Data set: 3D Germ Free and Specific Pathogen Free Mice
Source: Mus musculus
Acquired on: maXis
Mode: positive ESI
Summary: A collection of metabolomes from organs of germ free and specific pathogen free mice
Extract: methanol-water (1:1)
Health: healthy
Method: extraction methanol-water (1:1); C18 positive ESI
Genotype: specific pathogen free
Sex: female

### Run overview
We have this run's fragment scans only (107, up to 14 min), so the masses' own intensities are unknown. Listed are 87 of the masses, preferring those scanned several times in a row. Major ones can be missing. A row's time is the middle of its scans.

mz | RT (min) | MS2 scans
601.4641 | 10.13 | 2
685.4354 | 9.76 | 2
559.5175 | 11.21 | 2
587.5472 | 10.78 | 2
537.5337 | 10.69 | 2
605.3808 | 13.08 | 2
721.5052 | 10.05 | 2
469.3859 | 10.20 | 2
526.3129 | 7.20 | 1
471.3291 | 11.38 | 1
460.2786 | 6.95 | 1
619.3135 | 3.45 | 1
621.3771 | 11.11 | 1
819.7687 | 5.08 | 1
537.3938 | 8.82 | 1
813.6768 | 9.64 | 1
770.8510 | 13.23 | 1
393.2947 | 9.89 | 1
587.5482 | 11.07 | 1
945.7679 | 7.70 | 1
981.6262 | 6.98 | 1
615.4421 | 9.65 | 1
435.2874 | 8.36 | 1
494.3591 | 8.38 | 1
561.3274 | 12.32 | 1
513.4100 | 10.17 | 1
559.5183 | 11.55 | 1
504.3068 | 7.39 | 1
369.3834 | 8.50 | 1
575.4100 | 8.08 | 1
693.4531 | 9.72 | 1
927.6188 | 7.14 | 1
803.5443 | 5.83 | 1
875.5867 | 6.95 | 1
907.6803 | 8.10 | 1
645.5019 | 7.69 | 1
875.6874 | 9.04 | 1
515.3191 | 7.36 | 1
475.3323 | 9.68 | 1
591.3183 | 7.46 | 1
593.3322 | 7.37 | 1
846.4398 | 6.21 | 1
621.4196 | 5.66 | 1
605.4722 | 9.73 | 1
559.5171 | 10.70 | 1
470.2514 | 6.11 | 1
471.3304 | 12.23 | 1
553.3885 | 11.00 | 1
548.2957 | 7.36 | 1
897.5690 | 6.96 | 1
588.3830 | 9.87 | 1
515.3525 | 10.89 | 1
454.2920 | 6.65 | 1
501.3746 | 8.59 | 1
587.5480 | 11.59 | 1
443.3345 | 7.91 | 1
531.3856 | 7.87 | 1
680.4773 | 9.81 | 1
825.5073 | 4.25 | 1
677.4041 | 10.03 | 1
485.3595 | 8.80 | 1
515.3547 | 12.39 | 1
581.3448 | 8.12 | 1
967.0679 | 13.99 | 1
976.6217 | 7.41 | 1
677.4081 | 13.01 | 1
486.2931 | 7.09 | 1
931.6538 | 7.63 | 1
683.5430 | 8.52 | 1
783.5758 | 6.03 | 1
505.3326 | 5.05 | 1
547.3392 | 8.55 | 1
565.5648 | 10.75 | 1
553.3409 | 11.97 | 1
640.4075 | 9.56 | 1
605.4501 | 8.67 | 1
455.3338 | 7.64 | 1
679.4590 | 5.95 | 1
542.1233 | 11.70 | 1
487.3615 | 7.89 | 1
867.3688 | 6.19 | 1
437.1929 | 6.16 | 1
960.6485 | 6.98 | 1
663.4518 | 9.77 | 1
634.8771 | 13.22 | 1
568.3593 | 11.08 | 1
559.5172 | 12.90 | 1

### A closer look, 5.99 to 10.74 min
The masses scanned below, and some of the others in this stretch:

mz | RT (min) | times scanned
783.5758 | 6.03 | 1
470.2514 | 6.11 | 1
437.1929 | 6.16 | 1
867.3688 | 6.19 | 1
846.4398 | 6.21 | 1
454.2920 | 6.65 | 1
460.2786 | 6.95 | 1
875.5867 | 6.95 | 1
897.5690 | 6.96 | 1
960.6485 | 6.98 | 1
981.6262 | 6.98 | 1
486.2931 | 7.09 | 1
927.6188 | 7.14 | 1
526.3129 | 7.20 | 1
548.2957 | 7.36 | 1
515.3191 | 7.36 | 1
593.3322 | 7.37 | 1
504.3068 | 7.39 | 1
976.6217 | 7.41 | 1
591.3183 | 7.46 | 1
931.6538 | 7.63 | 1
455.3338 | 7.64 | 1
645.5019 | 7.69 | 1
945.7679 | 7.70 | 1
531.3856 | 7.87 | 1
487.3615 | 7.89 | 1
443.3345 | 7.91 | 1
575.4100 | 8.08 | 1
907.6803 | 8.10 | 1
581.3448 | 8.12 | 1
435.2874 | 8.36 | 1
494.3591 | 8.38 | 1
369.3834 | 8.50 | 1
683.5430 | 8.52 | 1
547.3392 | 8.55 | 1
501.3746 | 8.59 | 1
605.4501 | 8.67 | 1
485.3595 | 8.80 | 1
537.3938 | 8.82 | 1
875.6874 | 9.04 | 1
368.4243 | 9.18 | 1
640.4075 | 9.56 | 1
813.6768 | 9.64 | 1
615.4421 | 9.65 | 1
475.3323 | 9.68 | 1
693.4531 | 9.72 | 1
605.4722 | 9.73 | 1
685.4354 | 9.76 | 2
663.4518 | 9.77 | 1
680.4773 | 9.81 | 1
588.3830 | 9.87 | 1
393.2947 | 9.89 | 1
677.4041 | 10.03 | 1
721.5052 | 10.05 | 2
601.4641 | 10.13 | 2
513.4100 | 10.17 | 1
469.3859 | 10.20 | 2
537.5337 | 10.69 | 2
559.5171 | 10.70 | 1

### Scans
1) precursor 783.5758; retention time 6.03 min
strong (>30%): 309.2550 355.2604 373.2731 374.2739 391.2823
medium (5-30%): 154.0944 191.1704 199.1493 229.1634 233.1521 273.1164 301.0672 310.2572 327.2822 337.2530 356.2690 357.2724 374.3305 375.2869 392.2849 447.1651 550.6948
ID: Best ion formula, uncertain: C48H79O8+. The call may need more than this one scan.
Candidates for C48H78O8 [M+H]+, with the chance of each:
CC(CCC(=O)O)C1CCC2C3C(O)CC4CC(OC(=O)CCC(C)C5CCC6C7C(O)CC8CC(O)CCC8(C)C7CC(O)C56C)CCC4(C)C3CCC12C (20%)
CC(CCC(=O)OC1CCC2(C)C(C1)CC(O)C1C2CC(O)C2(C)C(C(C)CCC(=O)O)CCC12)C1CCC2C3CCC4CC(O)CCC4(C)C3CC(O)C12C (5%)
CC(CCC(=O)OC1CCC2(C)C(C1)CC(O)C1C2CC(O)C2(C)C(C(C)CCC(=O)O)CCC12)C1CCC2C3C(O)CC4CC(O)CCC4(C)C3CCC12C (4%)
something else (71%)
Peak formulas, by exact mass:
391.2823 = C24H39O4+
373.2731 = C24H37O3+
356.2690 = C24H36O2+•
337.2530 = C24H33O+
199.1493 = C15H19+

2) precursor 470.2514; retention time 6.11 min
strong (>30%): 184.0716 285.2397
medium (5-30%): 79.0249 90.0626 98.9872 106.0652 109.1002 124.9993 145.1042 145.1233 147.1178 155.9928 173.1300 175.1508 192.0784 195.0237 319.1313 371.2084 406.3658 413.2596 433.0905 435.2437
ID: By mass alone: 147.1178 C11H15+, 106.0652 C7H8N+.

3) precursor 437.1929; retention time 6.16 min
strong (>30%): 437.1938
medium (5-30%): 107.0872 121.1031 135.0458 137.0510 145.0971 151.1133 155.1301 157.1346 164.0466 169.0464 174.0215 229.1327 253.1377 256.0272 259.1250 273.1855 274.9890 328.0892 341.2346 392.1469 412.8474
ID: Best ion formula, uncertain: C24H30NaO6+. Another ion of the same compound would help confirm this.

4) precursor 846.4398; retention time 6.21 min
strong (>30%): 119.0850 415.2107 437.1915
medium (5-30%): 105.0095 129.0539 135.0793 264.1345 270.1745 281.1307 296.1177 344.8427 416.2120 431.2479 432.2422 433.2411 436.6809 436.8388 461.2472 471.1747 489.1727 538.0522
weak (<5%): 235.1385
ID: Best ion formula, uncertain: C48H64NO12+. Another ion of the same compound would help confirm this.
Peak formulas, by exact mass:
489.1727 = C25H29O10+
461.2472 = C33H33O2+
437.1915 = C33H25O+
433.2411 = C21H37O9+
432.2422 = C17H38NO11+
431.2479 = C18H39O11+
415.2107 = C24H31O6+
129.0539 = C6H9O3+
119.0850 = C9H11+

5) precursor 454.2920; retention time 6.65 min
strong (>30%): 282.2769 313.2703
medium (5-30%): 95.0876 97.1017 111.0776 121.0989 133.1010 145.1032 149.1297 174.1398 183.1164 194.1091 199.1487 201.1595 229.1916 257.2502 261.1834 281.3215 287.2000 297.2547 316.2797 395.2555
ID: Composition C21H45NO7P+; not identified further. This scan alone may not settle the call.

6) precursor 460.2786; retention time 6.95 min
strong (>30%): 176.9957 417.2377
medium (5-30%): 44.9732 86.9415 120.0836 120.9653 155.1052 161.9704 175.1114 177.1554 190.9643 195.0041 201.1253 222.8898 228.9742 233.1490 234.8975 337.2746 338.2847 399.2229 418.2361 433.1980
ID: Tentatively the lipid LPE O-16:1 (C21H44NO6P, [M+Na]+).

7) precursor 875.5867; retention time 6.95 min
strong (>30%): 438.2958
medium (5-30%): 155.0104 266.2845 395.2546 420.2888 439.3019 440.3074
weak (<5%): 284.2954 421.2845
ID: Comes out with scan 6, and together they fit one molecule, C21H44NO6P, as [M+Na]+ there and [2M+H]+ here. The ion is then C42H89N2O12P2+.
Peak formulas, by exact mass:
438.2958 = C21H45NO6P+
284.2954 = C18H38NO+
266.2845 = C18H36N+
155.0104 = C3H8O5P+

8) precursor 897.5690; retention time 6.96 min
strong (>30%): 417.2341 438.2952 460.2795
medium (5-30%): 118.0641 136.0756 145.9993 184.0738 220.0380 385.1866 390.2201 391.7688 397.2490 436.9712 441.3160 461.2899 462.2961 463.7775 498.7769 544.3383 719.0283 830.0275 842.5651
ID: Appears at about the same time as scan 6, and the two masses fit one molecule, C21H44NO6P, as [M+Na]+ there and [2M+Na]+ here. That would make the ion C42H88N2NaO12P2+.
Peak formulas, by exact mass:
544.3383 = C26H52NNaO7P+
145.9993 = C4H5NO3P+
136.0756 = C8H10NO+

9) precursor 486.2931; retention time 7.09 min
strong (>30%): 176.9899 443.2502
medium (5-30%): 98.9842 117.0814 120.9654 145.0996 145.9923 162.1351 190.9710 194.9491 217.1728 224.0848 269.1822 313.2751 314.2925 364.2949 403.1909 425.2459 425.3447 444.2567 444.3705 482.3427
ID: Composition C23H46NNaO6P+; not identified further. This scan alone may not settle the call.

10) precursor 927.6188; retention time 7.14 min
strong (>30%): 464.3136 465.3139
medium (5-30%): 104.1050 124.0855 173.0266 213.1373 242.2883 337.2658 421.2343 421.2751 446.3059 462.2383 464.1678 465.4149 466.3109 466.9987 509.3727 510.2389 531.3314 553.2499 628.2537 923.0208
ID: Best ion formula, uncertain: C46H93N2O12P2+. Another ion of the same compound would help confirm this.
Peak formulas, by exact mass:
510.2389 = C22H42NO8P2+
446.3059 = C30H40NO2+

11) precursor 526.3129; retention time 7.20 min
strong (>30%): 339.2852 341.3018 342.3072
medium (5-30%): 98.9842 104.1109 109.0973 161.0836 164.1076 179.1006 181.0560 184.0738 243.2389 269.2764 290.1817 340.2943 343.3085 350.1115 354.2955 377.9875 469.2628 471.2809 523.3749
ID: Best ion formula, uncertain: C24H49NO9P+. This scan alone may not settle the call.

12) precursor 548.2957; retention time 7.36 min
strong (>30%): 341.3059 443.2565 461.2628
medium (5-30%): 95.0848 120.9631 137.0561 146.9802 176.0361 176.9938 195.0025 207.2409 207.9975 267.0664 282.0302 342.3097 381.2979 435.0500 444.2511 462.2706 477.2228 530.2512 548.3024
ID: Tentatively the lipid LPS 18:0 (C24H48NO9P, [M+Na]+).
Peak formulas, by exact mass:
548.3024 = C24H48NNaO9P+ precursor
477.2228 = C20H39NaO9P+ (C4H9N lost)
461.2628 = C21H43NaO7P+ (C3H5NO2 lost)
443.2565 = C23H40O6P+
341.3059 = C21H41O3+
207.9975 = C3H8NNaO6P+
195.0025 = C3H9NaO6P+
146.9802 = C3HNO6+•
95.0848 = C7H11+

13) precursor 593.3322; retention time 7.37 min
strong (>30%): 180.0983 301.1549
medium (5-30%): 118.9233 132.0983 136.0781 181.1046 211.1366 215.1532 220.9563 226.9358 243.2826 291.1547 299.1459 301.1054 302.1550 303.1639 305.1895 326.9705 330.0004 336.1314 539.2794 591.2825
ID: Ion C33H45N4O6+, likely [M+H]+ of C33H44N4O6; structure open. Likely class: Tetrapyrroles and derivatives.
Candidates for C33H44N4O6 [M+H]+, with the chance of each:
Urobilinogen, CCC1=C(C)C(Cc2[nH]c(Cc3[nH]c(CC4NC(=O)C(C)=C4CC)c(C)c3CCC(=O)O)c(CCC(=O)O)c2C)NC1=O (32%)
CCC1=C(C)C(Cc2[nH]c(Cc3[nH]c(C=C4NC(O)C(C)C4CC)c(C)c3CCC(=O)O)c(CCC(=O)O)c2C)=NC1=O (5%)
CCC1=C(C)C(Cc2[nH]c(Cc3[nH]c(C=C4NC(=O)C(C)C4CC)c(C)c3CCC(O)O)c(CCC(=O)O)c2C)=NC1=O (4%)
something else (59%)
Peak formulas, by exact mass:
539.2794 = C33H37N3O4+•
336.1314 = C16H20N2O6+•
305.1895 = C22H25O+
302.1550 = C21H20NO+
301.1549 = C17H21N2O3+
299.1459 = C13H21N3O5+•
291.1547 = C12H23N2O6+
215.1532 = C14H19N2+
211.1366 = C15H17N+•
180.0983 = C5H14N3O4+

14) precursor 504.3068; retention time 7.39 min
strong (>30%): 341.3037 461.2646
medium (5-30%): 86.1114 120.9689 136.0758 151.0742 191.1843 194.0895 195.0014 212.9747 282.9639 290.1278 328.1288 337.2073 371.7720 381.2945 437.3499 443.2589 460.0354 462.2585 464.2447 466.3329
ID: Likely the lipid LPE 18:0 (C23H48NO7P, [M+Na]+).

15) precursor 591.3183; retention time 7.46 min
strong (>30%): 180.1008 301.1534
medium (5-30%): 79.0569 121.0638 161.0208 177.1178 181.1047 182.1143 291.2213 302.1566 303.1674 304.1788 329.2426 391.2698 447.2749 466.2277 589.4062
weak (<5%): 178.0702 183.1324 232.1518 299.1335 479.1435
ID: Best ion formula, uncertain: C33H43N4O6+. Likely class: Tetrapyrroles and derivatives.
Peak formulas, by exact mass:
391.2698 = C21H35N4O3+
329.2426 = C17H33N2O4+
301.1534 = C17H21N2O3+
299.1335 = C12H19N4O5+
182.1143 = C5H16N3O4+
178.0702 = C6H12NO5+

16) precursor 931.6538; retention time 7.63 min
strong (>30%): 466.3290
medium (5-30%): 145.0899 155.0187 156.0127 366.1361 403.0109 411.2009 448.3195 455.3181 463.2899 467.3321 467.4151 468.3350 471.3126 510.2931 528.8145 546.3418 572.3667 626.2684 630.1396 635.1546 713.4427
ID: Tentatively the lipid LPE O-18:1 (C23H48NO6P, [2M+H]+). Another ion of the same compound would help confirm this.

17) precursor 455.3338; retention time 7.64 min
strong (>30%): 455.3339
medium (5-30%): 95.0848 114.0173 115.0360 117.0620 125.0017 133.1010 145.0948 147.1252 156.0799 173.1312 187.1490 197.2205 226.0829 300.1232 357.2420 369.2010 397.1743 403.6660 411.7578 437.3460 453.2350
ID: Best ion formula, uncertain: C24H48NaO6+.

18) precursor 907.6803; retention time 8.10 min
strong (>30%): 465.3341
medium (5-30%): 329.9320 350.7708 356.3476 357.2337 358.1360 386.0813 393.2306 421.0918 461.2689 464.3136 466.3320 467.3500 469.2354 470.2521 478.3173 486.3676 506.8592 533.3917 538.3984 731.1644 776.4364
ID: Best ion formula, uncertain: C58H92NaO6+. This scan alone may not settle the call.

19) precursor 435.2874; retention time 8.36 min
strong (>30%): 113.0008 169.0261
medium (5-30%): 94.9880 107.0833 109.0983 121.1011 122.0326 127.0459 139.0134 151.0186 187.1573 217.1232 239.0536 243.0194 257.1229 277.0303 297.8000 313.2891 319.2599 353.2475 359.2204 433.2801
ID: By mass alone: 139.0134 C5H3N2O3+, 121.1011 C9H13+.

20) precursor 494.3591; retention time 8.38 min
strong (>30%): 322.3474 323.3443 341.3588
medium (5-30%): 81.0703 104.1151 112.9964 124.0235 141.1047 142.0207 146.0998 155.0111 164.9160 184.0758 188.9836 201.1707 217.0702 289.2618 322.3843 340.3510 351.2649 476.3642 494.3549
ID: Best ion formula, uncertain: C25H53NO6P+. This scan alone may not settle the call.

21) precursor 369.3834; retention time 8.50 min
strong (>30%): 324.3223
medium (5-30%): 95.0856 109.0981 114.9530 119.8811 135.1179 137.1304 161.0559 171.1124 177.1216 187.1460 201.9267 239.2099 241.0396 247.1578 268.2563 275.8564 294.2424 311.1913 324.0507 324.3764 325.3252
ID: Best ion formula, uncertain: C23H49N2O+. Some main peaks are unassigned, so the spectrum may be mixed.

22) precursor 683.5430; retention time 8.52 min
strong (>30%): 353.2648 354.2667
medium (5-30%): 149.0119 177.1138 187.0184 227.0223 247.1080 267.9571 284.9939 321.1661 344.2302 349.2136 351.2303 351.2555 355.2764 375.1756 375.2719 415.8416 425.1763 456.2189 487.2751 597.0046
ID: Best ion formula, uncertain: C38H76NaO8+. This scan alone may not settle the call.
Peak formulas, by exact mass:
375.2719 = C20H39O6+
353.2648 = C19H38NaO4+

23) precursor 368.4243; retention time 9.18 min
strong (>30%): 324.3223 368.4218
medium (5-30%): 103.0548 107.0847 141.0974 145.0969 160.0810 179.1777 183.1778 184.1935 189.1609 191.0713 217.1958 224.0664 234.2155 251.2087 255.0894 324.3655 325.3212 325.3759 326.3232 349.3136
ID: By mass alone: 145.0969 C6H13N2O2+, 107.0847 C8H11+, 103.0548 C8H7+.

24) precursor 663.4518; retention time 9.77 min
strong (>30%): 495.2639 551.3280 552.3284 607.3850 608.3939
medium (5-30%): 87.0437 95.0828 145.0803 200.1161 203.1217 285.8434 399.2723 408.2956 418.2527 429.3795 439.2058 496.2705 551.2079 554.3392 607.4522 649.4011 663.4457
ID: [M+H]+ of C42H63O4P; probably Tris(2,4-di-tert-butylphenyl)phosphate, CC(C)(C)c1ccc(OP(=O)(Oc2ccc(C(C)(C)C)cc2C(C)(C)C)Oc2ccc(C(C)(C)C)cc2C(C)(C)C)c(C(C)(C)C)c1 or a near isomer.

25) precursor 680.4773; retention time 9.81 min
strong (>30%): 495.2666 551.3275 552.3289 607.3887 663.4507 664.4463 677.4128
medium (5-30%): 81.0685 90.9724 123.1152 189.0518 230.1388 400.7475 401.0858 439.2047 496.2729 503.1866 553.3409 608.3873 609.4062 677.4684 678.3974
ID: Appears at about the same time as scan 24, and the two masses fit one molecule, C42H63O4P, as [M+H]+ there and [M+NH4]+ here. So this ion is probably C42H67NO4P+.

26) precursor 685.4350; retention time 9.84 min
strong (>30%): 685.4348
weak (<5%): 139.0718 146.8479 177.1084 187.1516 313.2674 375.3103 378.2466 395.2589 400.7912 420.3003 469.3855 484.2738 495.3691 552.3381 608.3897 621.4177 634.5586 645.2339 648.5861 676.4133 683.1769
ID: Comes out with scan 24, and the two masses fit one molecule, C42H63O4P, as [M+H]+ there and [M+Na]+ here. The ion is then C42H63NaO4P+.

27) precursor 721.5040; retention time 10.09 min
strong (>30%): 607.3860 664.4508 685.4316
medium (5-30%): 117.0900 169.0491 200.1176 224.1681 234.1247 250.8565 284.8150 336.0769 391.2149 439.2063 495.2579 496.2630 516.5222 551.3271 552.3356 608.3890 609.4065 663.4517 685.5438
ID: Best ion formula, uncertain: C44H70N2O4P+. Another ion of the same compound would help confirm this.

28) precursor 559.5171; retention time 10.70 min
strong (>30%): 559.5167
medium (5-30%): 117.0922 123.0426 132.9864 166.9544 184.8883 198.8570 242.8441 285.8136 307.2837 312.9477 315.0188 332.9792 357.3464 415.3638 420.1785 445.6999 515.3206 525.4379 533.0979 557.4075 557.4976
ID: Best ion formula, uncertain: C34H68N2NaO2+. Another ion of the same compound would help confirm this.

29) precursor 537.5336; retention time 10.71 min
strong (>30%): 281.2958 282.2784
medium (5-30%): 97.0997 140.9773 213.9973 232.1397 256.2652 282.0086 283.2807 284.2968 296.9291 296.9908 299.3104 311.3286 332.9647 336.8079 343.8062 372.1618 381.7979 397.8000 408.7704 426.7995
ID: Best ion formula, uncertain: C34H69N2O2+. Some main peaks are unassigned, so the spectrum may be mixed.

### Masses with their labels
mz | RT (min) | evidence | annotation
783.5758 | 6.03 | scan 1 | tentatively C48H79O8+
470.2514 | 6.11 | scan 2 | unknown
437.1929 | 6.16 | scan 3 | tentatively C24H30NaO6+
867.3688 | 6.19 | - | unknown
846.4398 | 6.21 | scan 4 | tentatively C48H64NO12+
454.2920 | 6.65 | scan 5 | probably C21H45NO7P+
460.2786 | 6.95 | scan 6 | tentatively LPE O-16:1, C21H44NO6P [M+Na]+
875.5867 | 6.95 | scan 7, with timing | probably [2M+H]+ of the molecule that gives 460.2786 (tentatively LPE O-16:1)
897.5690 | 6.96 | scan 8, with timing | probably [2M+Na]+ of the molecule that gives 460.2786 (tentatively LPE O-16:1)
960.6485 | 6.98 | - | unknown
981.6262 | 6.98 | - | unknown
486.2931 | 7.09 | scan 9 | probably C23H46NNaO6P+
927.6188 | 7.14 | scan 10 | tentatively C46H93N2O12P2+
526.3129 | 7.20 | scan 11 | tentatively C24H49NO9P+
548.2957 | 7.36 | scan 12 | tentatively LPS 18:0, C24H48NO9P [M+Na]+
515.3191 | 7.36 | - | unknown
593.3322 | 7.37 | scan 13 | probably C33H44N4O6 [M+H]+
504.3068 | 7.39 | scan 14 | likely LPE 18:0, C23H48NO7P [M+Na]+
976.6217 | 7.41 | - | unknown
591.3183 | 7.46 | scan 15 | tentatively C33H43N4O6+
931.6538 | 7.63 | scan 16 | tentatively LPE O-18:1, C23H48NO6P [2M+H]+
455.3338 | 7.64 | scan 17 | tentatively C24H48NaO6+
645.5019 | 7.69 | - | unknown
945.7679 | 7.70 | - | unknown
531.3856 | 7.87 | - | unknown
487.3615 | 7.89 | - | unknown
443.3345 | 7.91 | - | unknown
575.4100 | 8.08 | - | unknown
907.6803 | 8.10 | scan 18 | tentatively C58H92NaO6+
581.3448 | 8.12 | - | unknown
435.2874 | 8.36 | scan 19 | unknown
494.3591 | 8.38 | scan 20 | tentatively C25H53NO6P+
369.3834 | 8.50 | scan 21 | tentatively C23H49N2O+ (the spectrum may be mixed)
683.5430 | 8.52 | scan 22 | tentatively C38H76NaO8+
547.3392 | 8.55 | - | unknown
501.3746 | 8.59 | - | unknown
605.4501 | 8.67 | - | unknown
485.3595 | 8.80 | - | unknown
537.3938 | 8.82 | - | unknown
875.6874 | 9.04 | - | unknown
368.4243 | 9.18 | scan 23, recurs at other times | unknown (perhaps background, or a peak's tail)
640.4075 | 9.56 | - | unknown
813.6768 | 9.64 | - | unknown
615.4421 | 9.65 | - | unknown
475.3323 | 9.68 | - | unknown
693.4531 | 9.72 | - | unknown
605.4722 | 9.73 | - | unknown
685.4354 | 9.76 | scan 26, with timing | probably [M+Na]+ of the molecule that gives 663.4518 (likely Tris(2,4-di-tert-butylphenyl)phosphate or an isomer), usually a lab contaminant
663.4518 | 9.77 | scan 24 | likely Tris(2,4-di-tert-butylphenyl)phosphate or an isomer, C42H63O4P [M+H]+, usually a lab contaminant
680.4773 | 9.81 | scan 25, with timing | probably [M+NH4]+ of the molecule that gives 663.4518 (likely Tris(2,4-di-tert-butylphenyl)phosphate or an isomer), usually a lab contaminant
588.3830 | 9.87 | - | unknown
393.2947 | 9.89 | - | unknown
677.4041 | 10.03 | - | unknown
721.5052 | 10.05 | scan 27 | tentatively C44H70N2O4P+
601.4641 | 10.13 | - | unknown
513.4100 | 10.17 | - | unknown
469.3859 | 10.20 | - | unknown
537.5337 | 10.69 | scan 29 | tentatively C34H69N2O2+ (the spectrum may be mixed)
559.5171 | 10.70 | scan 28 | tentatively C34H68N2NaO2+

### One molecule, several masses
- At 6.95 min, 3 masses probably come from one molecule, tentatively LPE O-16:1 (C21H44NO6P): 460.2786 [M+Na]+, 875.5867 [2M+H]+ and 897.5690 [2M+Na]+.
- At 9.77 min, 3 masses probably come from one molecule, likely Tris(2,4-di-tert-butylphenyl)phosphate or an isomer (C42H63O4P), usually a lab contaminant: 663.4518 [M+H]+, 685.4354 [M+Na]+ and 680.4773 [M+NH4]+.